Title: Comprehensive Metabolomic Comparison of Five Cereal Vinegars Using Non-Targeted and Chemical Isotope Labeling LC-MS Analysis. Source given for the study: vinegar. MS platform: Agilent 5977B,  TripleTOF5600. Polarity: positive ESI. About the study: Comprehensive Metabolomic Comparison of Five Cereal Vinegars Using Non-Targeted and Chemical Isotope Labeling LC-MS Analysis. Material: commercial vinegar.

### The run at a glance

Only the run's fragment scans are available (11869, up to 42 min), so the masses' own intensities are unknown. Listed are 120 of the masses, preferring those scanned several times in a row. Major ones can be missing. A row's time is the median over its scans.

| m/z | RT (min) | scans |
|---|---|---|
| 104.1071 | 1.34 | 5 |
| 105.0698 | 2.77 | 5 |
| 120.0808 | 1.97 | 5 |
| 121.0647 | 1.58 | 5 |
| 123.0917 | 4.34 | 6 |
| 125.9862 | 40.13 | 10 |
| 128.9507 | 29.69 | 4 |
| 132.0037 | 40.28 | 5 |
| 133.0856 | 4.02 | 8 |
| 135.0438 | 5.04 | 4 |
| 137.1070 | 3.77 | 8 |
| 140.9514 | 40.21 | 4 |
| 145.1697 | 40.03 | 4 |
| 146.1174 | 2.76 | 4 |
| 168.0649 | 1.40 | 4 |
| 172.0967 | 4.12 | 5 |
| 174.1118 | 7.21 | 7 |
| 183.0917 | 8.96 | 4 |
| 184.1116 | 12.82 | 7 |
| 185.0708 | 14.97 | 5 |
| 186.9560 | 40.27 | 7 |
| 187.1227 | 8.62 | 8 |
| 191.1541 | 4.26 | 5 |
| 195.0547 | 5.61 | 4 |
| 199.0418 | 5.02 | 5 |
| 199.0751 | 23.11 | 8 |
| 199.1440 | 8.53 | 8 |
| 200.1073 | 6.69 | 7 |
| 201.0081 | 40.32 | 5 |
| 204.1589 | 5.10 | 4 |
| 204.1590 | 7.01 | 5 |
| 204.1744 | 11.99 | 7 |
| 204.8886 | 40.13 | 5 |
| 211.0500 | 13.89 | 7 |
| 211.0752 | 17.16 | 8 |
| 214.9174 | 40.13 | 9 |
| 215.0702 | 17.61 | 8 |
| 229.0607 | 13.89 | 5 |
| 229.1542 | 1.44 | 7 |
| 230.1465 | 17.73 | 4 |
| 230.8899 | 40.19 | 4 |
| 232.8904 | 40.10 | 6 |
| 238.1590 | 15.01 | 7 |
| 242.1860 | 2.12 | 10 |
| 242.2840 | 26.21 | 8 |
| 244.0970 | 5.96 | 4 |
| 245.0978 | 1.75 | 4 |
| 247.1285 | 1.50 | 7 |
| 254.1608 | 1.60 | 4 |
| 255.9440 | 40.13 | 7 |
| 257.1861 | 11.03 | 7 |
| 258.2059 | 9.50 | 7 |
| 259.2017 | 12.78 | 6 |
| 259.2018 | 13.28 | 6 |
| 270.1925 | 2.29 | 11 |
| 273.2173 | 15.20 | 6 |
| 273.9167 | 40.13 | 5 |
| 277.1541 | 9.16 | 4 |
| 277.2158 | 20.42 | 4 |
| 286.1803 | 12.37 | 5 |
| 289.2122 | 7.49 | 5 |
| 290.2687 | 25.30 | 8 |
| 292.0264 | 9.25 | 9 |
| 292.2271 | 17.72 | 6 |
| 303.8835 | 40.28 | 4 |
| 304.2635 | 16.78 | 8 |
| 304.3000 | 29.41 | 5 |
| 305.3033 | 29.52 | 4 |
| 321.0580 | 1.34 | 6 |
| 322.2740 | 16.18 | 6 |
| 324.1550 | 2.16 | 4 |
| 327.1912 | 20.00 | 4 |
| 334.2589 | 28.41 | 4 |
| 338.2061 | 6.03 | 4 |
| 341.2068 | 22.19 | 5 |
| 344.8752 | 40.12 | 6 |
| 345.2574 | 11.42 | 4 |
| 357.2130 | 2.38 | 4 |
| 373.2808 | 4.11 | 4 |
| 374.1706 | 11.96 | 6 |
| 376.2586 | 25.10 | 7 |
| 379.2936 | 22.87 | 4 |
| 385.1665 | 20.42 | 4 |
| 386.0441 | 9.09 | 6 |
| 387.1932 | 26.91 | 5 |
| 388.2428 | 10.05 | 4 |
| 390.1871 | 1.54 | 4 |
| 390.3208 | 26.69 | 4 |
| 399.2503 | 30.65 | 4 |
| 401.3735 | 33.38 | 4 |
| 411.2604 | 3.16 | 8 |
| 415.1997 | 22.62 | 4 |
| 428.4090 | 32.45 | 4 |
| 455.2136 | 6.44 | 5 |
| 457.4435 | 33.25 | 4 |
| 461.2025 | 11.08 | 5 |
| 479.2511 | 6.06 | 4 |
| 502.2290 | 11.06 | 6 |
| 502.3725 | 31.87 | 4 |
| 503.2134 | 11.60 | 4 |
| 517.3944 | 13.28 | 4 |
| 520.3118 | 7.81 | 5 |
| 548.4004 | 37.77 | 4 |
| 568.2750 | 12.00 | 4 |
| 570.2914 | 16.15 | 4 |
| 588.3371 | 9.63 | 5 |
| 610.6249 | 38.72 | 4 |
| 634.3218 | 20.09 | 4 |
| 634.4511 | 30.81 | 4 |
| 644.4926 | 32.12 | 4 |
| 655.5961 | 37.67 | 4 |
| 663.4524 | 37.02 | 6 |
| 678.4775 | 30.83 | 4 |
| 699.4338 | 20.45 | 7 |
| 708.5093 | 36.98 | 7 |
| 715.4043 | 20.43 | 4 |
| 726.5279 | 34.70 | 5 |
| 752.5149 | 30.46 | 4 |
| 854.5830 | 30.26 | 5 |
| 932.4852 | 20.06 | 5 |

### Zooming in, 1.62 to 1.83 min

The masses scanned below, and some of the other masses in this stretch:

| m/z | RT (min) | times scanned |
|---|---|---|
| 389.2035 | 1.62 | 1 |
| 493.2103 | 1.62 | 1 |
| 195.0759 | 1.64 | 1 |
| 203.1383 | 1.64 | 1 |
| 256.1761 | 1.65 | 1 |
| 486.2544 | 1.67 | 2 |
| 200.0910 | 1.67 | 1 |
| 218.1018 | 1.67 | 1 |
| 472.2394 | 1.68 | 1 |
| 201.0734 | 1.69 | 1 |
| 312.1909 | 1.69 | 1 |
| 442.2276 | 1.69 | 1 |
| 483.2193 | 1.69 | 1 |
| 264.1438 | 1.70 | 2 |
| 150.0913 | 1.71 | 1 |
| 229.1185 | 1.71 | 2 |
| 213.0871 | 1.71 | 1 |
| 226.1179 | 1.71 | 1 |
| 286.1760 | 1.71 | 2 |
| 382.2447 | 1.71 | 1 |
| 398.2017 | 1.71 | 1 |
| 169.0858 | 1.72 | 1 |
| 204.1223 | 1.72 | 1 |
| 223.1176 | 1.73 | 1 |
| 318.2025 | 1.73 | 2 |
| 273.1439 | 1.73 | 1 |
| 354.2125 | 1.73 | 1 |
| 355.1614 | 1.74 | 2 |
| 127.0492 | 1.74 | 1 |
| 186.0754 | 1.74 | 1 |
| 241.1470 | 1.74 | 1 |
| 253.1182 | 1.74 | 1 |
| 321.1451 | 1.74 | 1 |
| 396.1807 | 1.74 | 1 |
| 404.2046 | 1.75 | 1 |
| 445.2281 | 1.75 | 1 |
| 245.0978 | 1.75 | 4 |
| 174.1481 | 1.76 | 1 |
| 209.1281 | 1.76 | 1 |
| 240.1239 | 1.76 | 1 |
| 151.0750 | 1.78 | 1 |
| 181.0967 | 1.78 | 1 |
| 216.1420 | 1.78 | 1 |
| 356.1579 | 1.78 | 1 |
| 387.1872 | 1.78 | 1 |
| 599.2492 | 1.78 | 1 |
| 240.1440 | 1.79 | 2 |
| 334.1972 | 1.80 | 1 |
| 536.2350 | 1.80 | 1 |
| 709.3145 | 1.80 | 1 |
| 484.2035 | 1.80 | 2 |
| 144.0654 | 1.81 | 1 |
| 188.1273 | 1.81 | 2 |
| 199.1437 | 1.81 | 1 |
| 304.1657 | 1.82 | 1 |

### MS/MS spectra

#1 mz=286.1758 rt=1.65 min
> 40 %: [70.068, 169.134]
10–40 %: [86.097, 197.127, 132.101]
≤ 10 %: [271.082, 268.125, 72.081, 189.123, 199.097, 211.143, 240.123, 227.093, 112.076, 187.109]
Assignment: Composition C13H24N3O4+; not identified further.

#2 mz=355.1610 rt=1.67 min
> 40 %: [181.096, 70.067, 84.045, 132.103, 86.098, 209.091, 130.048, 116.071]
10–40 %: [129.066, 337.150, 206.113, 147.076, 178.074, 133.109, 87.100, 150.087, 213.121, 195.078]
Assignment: Likely formula C15H22N4O6 ([M+H]+, ion C15H23N4O6+). (p = 0.85).
Candidates, with the chance of each:
- Glu-Pro-Gln, NC(=O)CCC(NC(=O)C1CCCN1C(=O)C(N)CCC(=O)O)C(=O)O as [M+H-H2O]+, p=19%
- NC(=O)CCC(NC(=O)C1CCCN1C(=O)C1CCC(=O)N1)C(=O)O as [M+H]+ (in silico), p=15%
- none of these, p=66%
Annotated peaks:
- 84.045 = C4H6NO+
- 116.071 = C5H10NO2+
- 129.066 = C5H9N2O2+
- 147.076 = C5H11N2O3+
- 150.087 = C4H12N3O3+
- 181.096 = C9H13N2O2+
- 206.113 = C7H16N3O4+
- 209.091 = C10H13N2O3+
- 337.150 = C15H21N4O5+ (H2O lost)

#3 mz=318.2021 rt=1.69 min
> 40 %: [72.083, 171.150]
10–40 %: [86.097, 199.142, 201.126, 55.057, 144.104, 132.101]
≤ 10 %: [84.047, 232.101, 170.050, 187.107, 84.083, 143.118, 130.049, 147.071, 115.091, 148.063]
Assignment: Composition C14H28N3O5+; not identified further. This scan alone may not settle the call.

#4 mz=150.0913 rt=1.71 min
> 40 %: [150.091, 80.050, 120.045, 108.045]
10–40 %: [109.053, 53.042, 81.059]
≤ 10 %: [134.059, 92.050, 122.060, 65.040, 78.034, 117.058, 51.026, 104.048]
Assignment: Composition C9H12NO+; not identified further. (p = 0.99).
Annotated peaks:
- 78.034 = C5H4N+ (C4H8O lost)
- 80.050 = C5H6N+ (C4H6O lost)
- 92.050 = C6H6N+ (C3H6O lost)
- 104.048 = C7H6N+ (C2H6O lost)
- 108.045 = C6H6NO+ (C3H6 lost)
- 120.045 = C7H6NO+ (C2H6 lost)
- 122.060 = C7H8NO+ (C2H4 lost)
- 134.059 = C8H8NO+ (CH4 lost)
- 150.091 = precursor

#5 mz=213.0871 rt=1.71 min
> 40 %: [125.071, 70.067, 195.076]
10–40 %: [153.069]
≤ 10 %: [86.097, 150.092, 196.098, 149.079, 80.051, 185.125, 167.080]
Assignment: Likely formula C9H12N2O4 ([M+H]+, ion C9H13N2O4+). (p = 0.80). Class: Carboxylic acids and derivatives. This scan alone may not settle the call.
Candidates, with the chance of each:
- O=C(O)CC1NC(=O)C2CCCN2C1=O as [M+H]+, p=32%
- Aspartyl-proline, NC(CC(=O)O)C(=O)N1CCCC1C(=O)O as [M+H-H2O]+, p=3%
- none of these, p=65%
Annotated peaks:
- 80.051 = C5H6N+
- 125.071 = C6H9N2O+ (C3H4O3 lost)
- 167.080 = C8H11N2O2+ (CH2O2 lost)
- 195.076 = C9H11N2O3+ (H2O lost)

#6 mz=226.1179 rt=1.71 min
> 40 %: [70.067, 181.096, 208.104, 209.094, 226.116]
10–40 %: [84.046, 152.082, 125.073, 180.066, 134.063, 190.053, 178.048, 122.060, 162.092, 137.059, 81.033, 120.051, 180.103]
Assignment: Tentative composition C10H16N3O3+.

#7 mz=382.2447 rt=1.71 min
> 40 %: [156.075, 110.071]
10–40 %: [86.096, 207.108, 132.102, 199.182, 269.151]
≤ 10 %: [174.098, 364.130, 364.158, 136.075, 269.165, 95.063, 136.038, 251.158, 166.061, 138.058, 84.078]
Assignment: Tentative composition C18H32N5O4+. (p = 0.62).
Annotated peaks:
- 86.096 = C5H12N+
- 110.071 = C5H8N3+
- 132.102 = C6H14NO2+
- 166.061 = C7H8N3O2+
- 174.098 = C5H12N5O2+
- 199.182 = C11H23N2O+
- 207.108 = C6H15N4O4+
- 269.151 = C13H21N2O4+
- 269.165 = C17H21N2O+

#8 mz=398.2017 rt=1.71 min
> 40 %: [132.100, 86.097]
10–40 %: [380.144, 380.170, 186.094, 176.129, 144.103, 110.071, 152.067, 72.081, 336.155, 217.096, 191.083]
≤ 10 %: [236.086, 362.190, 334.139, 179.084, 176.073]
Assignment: Fragments with one fitting formula: 144.103 C7H14NO2+, 86.097 C5H12N+, 72.081 C4H10N+.

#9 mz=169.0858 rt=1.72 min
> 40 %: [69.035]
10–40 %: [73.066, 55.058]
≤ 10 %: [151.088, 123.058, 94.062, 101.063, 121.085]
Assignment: Tentative composition C9H13O3+. This ion alone may not settle the call. Much of the strong signal is not assigned to this ion.

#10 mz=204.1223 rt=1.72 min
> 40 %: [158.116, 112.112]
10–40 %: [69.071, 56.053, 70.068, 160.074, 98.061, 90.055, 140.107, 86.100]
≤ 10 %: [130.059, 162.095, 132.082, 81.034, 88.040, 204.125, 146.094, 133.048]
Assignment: Composition C9H18NO4+; not identified further.

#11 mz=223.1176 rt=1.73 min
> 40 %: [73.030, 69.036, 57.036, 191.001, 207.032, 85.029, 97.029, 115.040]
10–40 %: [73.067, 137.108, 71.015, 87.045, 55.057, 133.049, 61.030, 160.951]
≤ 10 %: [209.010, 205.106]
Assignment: Likely formula C9H18O6 ([M+H]+, ion C9H19O6+). Much of the strong signal is not assigned to this ion.

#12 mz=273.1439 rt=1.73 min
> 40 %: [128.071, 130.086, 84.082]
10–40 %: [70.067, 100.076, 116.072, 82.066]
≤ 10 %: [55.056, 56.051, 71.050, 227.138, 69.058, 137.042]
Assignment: Likely formula C12H20N2O5 ([M+H]+, ion C12H21N2O5+). (p = 0.97). Class: Carboxylic acids and derivatives.
Annotated peaks:
- 71.050 = C4H7O+
- 82.066 = C5H8N+
- 84.082 = C5H10N+
- 100.076 = C5H10NO+
- 116.072 = C5H10NO2+
- 128.071 = C6H10NO2+
- 130.086 = C6H12NO2+
- 227.138 = C11H19N2O3+ (CH2O2 lost)

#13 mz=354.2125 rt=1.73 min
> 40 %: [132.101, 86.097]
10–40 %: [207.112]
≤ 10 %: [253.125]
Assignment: Fragments with one fitting formula: 86.097 C5H12N+.

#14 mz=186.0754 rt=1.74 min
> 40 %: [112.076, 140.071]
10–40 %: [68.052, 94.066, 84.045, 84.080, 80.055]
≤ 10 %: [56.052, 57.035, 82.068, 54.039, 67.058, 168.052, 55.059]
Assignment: Losses from the precursor: CH2O2 to 140.071, C2H2O3 to 112.076. Fragments with one fitting formula: 112.076 C6H10NO+, 94.066 C6H8N+, 84.080 C5H10N+, 84.045 C4H6NO+.

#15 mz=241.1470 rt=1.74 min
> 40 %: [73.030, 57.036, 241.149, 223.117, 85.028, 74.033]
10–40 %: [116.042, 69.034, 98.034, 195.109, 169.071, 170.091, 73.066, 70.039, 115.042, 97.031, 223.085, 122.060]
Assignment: Tentative composition C9H22NO6+. What was isolated is the M+1 isotope of that ion.

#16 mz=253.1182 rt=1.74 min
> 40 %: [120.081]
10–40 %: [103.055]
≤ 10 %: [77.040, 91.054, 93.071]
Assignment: [M+H]+ of C12H16N2O4; probably H-Phe-Ser-OH, NC(Cc1ccccc1)C(=O)NC(CO)C(=O)O or a near isomer. (p = 0.73). Class: Carboxylic acids and derivatives.
Annotated peaks:
- 91.054 = C7H7+
- 93.071 = C7H9+
- 103.055 = C8H7+
- 120.081 = C8H10N+

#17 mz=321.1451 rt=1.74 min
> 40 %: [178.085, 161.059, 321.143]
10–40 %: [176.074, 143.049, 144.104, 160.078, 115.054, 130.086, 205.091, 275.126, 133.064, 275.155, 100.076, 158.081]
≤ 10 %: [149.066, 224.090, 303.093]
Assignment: Tentative composition C16H21N2O5+. (p = 0.54).
Candidates for C16H20N2O5 [M+H]+, with the chance of each:
- CC(C)(C)OOC1(CCc2ccccc2)C(=O)NC(=O)NC1=O, p=18%
- none of these, p=82%
Annotated peaks:
- 100.076 = C5H10NO+
- 115.054 = C9H7+
- 130.086 = C6H12NO2+
- 143.049 = C10H7O+
- 158.081 = C7H12NO3+
- 161.059 = C10H9O2+
- 178.085 = C10H12NO2+
- 224.090 = C11H14NO4+ (C5H7NO lost)
- 321.143 = precursor

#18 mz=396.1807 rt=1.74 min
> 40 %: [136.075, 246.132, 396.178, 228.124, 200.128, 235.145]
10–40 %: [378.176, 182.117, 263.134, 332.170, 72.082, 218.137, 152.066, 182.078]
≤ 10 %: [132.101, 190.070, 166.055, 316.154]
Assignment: Fragments with one fitting formula: 72.082 C4H10N+.

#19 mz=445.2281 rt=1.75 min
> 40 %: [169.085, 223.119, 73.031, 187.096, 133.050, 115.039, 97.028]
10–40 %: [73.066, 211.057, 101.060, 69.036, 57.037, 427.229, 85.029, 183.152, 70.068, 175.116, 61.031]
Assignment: Elutes with scan 11, and together they fit one molecule, C9H18O6, as [M+H]+ there and [2M+H]+ here. Without that clue: Possibly a dimer of the ion at 223.119. Fragments with one fitting formula: 115.039 C5H7O3+, 85.029 C4H5O2+, 73.066 C4H9O+.

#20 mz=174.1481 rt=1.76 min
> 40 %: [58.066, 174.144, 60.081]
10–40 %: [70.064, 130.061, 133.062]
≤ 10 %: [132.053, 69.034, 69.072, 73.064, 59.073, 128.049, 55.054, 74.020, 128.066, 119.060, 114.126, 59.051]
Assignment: Ranked ion formulas (unconfirmed): C9H20NO2+, score 0.66. The first would be C9H19NO2 as [M+H]+. Under C9H20NO2+: assigned ions: 73.064 C4H9O+, 70.064 C4H8N+, 69.034 C4H5O+, 60.081 C3H10N+, 58.066 C3H8N+, 55.054 C4H7+.

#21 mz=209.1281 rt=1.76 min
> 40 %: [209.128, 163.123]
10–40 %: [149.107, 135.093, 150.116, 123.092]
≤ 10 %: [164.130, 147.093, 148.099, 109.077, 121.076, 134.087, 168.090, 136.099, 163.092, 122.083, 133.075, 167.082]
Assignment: Composition C11H17N2O2+; not identified further. (p = 1.00).
Annotated peaks:
- 121.076 = C7H9N2+ (C4H8O2 lost)
- 123.092 = C7H11N2+ (C4H6O2 lost)
- 135.093 = C8H11N2+ (C3H6O2 lost)
- 147.093 = C9H11N2+ (C2H6O2 lost)
- 149.107 = C9H13N2+ (C2H4O2 lost)
- 163.123 = C10H15N2+ (CH2O2 lost)
- 167.082 = C8H11N2O2+ (C3H6 lost)
- 209.128 = precursor

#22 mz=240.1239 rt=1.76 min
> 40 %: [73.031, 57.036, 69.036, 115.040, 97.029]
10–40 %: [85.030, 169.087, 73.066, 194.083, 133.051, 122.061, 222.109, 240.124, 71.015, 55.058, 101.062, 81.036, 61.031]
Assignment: Tentative composition C12H18NO4+. This spectrum alone may not be enough to confirm it. Much of the strong signal is not assigned to this ion.

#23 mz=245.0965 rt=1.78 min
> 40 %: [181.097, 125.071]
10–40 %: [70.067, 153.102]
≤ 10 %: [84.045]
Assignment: Appears at about the same time as scan 11, and together they fit one molecule, C9H18O6, as [M+H]+ there and [M+Na]+ here. Going by this scan only: Likely formula C10H16N2O3S ([M+H]+, ion C10H17N2O3S+). (p = 0.96).
Candidates for C10H16N2O3S [M+H]+, with the chance of each:
- Cyclo(L-Pro-OMet), C[S+]([O-])CCC1NC(=O)C2CCCN2C1=O, p=49%
- none of these, p=51%
Annotated peaks:
- 84.045 = C4H6NO+
- 125.071 = C6H9N2O+
- 153.102 = C8H13N2O+ (C2H4O2S lost)
- 181.097 = C9H13N2O2+ (CH4OS lost)

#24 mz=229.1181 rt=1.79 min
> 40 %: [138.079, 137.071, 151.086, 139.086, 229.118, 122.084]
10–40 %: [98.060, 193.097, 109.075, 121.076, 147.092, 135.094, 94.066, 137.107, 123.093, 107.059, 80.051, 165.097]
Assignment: Likely formula C10H16N2O4 ([M+H]+, ion C10H17N2O4+). (p = 0.93). Class: Diazines.
Candidates for C10H16N2O4 [M+H]+, with the chance of each:
- 1-(5,6-dimethylpyrazin-2-yl)butane-1,2,3,4-tetrol, Cc1ncc(C(O)C(O)C(O)CO)nc1C, p=19%
- none of these, p=81%
Annotated peaks:
- 94.066 = C6H8N+
- 98.060 = C5H8NO+
- 121.076 = C7H9N2+
- 123.093 = C7H11N2+
- 137.071 = C7H9N2O+ (C3H8O3 lost)
- 137.107 = C8H13N2+ (C2H4O4 lost)
- 139.086 = C7H11N2O+ (C3H6O3 lost)
- 147.092 = C9H11N2+
- 151.086 = C8H11N2O+ (C2H6O3 lost)
- 193.097 = C10H13N2O2+ (2 H2O lost)
- 229.118 = precursor

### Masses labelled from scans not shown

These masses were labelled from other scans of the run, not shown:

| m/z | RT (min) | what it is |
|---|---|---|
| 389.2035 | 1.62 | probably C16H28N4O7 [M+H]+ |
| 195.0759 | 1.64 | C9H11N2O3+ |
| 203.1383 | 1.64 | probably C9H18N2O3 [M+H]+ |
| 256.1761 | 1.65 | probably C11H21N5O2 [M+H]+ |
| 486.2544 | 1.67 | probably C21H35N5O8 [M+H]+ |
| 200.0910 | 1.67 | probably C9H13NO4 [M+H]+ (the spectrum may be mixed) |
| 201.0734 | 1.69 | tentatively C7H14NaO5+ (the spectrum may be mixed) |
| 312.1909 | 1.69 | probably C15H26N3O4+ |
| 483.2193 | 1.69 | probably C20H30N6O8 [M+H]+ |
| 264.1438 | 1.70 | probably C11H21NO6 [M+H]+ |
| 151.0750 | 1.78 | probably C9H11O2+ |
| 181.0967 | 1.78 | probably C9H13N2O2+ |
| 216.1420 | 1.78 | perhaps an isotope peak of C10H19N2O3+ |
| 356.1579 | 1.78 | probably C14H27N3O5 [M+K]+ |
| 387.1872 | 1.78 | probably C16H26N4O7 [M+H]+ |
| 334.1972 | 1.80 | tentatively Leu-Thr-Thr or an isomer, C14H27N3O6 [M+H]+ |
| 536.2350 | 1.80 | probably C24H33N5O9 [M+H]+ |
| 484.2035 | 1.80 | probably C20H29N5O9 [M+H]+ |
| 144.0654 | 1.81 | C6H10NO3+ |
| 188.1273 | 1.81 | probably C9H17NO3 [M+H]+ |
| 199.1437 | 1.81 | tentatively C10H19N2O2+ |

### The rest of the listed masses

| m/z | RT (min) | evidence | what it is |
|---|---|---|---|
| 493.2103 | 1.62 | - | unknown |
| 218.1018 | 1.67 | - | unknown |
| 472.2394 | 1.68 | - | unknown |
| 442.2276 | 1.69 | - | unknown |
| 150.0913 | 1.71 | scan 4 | C9H12NO+ |
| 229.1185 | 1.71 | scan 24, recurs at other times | probably C10H16N2O4 [M+H]+ (perhaps background, or a peak's tail) |
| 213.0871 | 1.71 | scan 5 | probably C9H12N2O4 [M+H]+ |
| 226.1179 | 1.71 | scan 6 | tentatively C10H16N3O3+ |
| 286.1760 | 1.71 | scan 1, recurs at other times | probably C13H24N3O4+ (perhaps background, or a peak's tail) |
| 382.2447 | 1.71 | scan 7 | tentatively C18H32N5O4+ |
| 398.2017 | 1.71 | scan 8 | unknown |
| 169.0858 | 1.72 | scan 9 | tentatively C9H13O3+ (the spectrum may be mixed) |
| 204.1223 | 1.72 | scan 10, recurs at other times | probably C9H18NO4+ (perhaps background, or a peak's tail) |
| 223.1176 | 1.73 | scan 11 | probably C9H18O6 [M+H]+ (the spectrum may be mixed) |
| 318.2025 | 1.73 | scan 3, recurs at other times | probably C14H28N3O5+ (perhaps background, or a peak's tail) |
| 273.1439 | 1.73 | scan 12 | probably C12H20N2O5 [M+H]+ |
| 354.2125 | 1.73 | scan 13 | unknown |
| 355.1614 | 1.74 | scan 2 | probably C15H22N4O6 [M+H]+ |
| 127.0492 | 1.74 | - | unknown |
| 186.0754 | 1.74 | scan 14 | unknown |
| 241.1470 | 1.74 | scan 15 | perhaps an isotope peak of C9H22NO6+ |
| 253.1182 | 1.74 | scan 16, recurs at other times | likely H-Phe-Ser-OH or an isomer, C12H16N2O4 [M+H]+ (perhaps background, or a peak's tail) |
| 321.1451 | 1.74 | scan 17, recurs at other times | tentatively C16H21N2O5+ (perhaps background, or a peak's tail) |
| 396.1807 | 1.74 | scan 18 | unknown |
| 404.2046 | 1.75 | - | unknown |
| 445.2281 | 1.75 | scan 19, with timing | probably [2M+H]+ of the molecule that gives 223.1176 (C9H18O6) |
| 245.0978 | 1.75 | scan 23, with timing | probably C10H16N2O3S [M+H]+, though it may just be [M+Na]+ of the molecule that gives 223.1176 (C9H18O6) |
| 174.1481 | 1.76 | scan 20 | unknown |
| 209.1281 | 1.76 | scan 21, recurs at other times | C11H17N2O2+ (perhaps background, or a peak's tail) |
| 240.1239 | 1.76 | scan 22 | tentatively C12H18NO4+ (the spectrum may be mixed) |
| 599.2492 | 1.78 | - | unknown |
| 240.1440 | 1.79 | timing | probably [M+NH4]+ of the molecule that gives 223.1176 (C9H18O6) |
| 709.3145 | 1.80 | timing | probably [2M+H]+ of the molecule that gives 355.1614 (C15H22N4O6) |
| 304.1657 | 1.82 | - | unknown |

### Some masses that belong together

- At 1.73 min, 3 masses probably come from one molecule, C9H18O6: 223.1176 [M+H]+, 240.1440 [M+NH4]+ and 445.2281 [2M+H]+.
- At 1.74 min, 2 masses probably come from one molecule, C15H22N4O6: 355.1614 [M+H]+ and 709.3145 [2M+H]+.